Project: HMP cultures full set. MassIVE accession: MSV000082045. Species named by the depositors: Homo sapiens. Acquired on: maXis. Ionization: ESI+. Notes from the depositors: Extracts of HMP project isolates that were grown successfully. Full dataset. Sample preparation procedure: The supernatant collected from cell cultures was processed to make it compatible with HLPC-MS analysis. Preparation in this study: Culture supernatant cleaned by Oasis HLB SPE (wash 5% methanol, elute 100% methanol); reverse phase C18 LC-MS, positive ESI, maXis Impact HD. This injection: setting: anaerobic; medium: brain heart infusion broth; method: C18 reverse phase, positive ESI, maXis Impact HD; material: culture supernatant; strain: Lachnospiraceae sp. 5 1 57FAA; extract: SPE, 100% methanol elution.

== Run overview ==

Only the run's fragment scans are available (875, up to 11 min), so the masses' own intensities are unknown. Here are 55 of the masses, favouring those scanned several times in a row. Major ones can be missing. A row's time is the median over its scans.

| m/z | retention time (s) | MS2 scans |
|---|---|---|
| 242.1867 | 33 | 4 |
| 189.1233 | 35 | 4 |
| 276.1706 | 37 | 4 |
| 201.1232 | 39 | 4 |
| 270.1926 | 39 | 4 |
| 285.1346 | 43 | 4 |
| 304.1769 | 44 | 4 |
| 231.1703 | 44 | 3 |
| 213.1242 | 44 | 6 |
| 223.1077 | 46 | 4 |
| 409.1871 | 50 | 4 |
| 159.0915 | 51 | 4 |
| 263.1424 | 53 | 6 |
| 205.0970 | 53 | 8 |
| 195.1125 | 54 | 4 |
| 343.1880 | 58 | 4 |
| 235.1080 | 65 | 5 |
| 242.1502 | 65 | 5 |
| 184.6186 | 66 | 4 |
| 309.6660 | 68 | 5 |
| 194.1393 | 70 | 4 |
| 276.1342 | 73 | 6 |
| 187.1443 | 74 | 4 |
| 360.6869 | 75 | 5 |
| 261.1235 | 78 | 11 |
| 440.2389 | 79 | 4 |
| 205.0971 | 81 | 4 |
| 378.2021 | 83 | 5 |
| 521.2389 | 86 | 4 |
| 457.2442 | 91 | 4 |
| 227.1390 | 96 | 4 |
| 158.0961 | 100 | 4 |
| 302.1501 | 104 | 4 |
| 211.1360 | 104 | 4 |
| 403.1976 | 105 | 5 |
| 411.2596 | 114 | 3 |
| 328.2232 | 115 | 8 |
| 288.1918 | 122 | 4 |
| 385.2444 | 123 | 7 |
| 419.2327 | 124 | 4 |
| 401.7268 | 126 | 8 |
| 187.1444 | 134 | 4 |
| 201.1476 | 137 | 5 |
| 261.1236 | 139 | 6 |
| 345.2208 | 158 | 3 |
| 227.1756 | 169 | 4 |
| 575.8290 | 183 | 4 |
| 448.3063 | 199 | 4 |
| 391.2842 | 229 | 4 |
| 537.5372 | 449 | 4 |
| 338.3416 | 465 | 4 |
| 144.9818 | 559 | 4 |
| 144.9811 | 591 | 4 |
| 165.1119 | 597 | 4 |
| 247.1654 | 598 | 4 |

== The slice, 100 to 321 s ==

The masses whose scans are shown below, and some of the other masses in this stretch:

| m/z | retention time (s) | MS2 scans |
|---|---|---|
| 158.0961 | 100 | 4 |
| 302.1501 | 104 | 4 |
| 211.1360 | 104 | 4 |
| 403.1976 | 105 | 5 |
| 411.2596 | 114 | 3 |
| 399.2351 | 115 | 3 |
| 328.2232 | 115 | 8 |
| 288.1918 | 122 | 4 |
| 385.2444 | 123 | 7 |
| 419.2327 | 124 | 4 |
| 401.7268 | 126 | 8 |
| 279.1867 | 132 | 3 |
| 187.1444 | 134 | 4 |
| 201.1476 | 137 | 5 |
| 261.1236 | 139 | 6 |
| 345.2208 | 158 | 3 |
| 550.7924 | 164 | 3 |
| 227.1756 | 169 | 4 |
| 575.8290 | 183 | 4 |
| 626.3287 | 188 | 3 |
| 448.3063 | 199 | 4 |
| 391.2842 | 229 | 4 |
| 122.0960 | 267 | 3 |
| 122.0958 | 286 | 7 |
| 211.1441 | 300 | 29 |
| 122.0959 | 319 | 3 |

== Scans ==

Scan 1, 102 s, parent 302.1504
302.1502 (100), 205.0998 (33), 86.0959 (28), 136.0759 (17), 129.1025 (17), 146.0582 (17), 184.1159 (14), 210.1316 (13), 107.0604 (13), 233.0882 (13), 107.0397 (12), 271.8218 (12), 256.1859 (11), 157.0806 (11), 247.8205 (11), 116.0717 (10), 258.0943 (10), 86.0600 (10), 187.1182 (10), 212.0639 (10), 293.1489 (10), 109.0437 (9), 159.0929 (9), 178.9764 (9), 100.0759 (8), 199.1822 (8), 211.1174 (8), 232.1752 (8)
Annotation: Best ion formula, uncertain: C16H20N3O3+. A better scan would help confirm this.

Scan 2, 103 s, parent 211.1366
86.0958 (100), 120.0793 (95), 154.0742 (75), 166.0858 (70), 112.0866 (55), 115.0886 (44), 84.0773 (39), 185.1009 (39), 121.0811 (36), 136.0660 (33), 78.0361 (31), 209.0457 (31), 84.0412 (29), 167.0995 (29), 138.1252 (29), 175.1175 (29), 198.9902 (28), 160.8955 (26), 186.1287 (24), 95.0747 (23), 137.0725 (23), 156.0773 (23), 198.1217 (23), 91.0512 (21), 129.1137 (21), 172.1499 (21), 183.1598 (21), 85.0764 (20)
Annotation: Unknown.

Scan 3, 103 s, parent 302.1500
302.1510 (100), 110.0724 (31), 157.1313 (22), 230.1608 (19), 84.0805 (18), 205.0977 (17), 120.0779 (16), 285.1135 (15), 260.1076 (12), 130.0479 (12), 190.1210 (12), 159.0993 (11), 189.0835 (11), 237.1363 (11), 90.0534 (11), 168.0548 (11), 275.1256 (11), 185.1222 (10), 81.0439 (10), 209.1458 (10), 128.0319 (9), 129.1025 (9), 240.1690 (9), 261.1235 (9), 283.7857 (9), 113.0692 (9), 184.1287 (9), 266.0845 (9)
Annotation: Best ion formula, uncertain: C16H20N3O3+. A better scan would help confirm this.

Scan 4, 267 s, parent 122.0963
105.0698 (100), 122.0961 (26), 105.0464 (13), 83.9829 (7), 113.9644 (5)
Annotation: Composition C8H12N+; not identified further. Estimated probability 0.99. Likely class: Benzene and substituted derivatives.
Annotated peaks:
- 122.0961: C8H12N+ (precursor)
- 105.0698: C8H9+ loss of NH3

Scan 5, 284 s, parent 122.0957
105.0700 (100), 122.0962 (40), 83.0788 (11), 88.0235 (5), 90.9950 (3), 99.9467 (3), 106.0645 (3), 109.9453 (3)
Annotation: Composition C8H12N+; not identified further. Estimated probability 1.00. Likely class: Benzene and substituted derivatives.
Annotated peaks:
- 122.0962: C8H12N+ (precursor)
- 105.0700: C8H9+ loss of NH3

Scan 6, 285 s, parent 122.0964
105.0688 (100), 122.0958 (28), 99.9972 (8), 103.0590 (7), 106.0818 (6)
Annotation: Composition C8H12N+; not identified further. Estimated probability 1.00.
Annotated peaks:
- 122.0958: C8H12N+ (precursor)
- 105.0688: C8H9+ loss of NH3

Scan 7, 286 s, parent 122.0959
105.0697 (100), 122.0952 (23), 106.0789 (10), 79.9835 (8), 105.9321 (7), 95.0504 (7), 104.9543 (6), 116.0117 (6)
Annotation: Composition C8H12N+; not identified further. Estimated probability 0.99.
Annotated peaks:
- 122.0952: C8H12N+ (precursor)
- 105.0697: C8H9+ loss of NH3

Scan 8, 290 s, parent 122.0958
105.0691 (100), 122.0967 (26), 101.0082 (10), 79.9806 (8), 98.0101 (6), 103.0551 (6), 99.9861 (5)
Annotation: Composition C8H12N+; not identified further. Estimated probability 0.99.
Annotated peaks:
- 122.0967: C8H12N+ (precursor)
- 105.0691: C8H9+ loss of NH3

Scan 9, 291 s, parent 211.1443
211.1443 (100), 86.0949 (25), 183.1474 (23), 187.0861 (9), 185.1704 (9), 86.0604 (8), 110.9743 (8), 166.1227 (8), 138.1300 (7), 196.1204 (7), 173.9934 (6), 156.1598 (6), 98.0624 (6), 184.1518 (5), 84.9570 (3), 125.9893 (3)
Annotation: Composition C11H19N2O2+; not identified further. Estimated probability 0.96. Likely class: Carboxylic acids and derivatives.
Ranked candidates for C11H18N2O2 [M+H]+:
- Cyclo(proline-leucine), CC(C)CC1NC(=O)C2CCCN2C1=O (0.09)
- CCCCC1NC(=O)C2CCCN2C1=O (0.04)
- other (0.87)
Annotated peaks:
- 211.1443: C11H19N2O2+ (precursor)
- 196.1204: C10H16N2O2+•
- 183.1474: C10H19N2O+ loss of CO
- 166.1227: C10H16NO+ loss of CH3NO
- 86.0949: C5H12N+
- 86.0604: C4H8NO+

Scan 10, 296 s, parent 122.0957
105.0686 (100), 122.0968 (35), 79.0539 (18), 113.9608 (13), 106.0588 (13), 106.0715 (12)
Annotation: Composition C8H12N+; not identified further. Estimated probability 0.92.
Annotated peaks:
- 122.0968: C8H12N+ (precursor)
- 105.0686: C8H9+ loss of NH3
- 79.0539: C6H7+ loss of C2H5N

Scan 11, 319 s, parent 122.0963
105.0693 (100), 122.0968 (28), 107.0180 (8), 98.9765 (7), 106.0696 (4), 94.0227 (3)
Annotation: Composition C8H12N+; not identified further. Estimated probability 1.00.
Annotated peaks:
- 122.0968: C8H12N+ (precursor)
- 105.0693: C8H9+ loss of NH3

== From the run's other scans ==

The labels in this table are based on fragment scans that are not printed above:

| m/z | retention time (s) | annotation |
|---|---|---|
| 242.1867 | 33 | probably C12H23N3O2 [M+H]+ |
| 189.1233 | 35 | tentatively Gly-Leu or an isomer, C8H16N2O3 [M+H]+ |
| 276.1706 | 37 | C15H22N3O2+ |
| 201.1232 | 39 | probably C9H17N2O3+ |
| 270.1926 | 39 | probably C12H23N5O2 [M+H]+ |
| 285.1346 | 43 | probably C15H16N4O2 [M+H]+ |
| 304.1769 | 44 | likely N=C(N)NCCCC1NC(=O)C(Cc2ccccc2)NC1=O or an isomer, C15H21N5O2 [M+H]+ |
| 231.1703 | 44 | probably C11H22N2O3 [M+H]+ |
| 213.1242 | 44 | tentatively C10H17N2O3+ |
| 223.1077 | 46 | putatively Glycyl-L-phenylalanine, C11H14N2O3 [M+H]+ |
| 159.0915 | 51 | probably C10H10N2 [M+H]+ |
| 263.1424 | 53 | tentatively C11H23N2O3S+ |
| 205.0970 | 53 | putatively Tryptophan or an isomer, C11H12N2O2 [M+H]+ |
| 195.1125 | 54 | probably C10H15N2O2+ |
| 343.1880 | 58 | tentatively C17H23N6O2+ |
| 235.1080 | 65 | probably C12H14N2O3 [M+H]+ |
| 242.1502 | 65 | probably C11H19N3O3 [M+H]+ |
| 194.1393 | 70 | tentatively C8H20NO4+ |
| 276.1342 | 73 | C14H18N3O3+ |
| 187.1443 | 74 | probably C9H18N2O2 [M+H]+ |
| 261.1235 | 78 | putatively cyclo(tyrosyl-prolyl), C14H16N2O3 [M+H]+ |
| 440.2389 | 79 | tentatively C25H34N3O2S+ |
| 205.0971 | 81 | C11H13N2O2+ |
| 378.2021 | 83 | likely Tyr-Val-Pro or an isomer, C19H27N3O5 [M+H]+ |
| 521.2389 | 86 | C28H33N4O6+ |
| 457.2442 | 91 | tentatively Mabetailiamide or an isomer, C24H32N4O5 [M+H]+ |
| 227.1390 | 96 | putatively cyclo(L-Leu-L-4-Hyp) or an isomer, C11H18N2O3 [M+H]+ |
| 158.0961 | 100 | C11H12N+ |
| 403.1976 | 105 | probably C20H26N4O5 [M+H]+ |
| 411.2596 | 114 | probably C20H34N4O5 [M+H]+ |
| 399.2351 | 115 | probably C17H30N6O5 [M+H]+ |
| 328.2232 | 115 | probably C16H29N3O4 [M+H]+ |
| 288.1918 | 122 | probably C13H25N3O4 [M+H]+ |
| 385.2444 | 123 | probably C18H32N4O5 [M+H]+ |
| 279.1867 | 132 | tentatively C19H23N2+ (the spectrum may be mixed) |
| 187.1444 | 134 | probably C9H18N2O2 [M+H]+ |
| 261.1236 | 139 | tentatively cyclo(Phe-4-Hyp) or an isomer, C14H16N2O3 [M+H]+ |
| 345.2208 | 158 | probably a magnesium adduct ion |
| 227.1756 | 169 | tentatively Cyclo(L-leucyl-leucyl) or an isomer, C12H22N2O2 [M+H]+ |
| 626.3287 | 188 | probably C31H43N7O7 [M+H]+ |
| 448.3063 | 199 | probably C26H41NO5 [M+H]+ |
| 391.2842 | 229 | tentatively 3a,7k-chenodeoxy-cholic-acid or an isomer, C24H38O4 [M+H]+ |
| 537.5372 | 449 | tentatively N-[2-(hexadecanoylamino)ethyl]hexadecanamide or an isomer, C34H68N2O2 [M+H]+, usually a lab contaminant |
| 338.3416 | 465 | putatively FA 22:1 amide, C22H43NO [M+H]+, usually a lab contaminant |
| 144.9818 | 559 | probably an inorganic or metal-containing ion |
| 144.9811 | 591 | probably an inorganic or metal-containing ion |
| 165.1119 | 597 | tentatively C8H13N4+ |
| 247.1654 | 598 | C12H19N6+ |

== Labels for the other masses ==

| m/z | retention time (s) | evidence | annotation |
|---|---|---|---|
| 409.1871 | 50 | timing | probably [2M+H]+ of the molecule that gives 205.0970 (putatively Tryptophan or an isomer) |
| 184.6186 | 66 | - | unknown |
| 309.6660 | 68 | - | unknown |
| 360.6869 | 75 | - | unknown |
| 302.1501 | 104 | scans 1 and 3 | tentatively C16H20N3O3+ |
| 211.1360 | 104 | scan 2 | unknown |
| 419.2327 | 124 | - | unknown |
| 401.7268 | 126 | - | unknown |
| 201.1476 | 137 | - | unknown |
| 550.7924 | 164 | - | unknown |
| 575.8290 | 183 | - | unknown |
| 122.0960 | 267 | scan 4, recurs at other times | C8H12N+ (perhaps background, or a peak's tail) |
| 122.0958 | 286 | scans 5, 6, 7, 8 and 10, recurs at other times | C8H12N+ (perhaps background, or a peak's tail) |
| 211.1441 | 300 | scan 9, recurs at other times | C11H19N2O2+ (perhaps background, or a peak's tail) |
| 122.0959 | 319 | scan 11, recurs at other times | C8H12N+ (perhaps background, or a peak's tail) |

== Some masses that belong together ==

- At 53 s, 2 masses probably come from one molecule, putatively Tryptophan or an isomer (C11H12N2O2): 205.0970 [M+H]+ and 409.1871 [2M+H]+.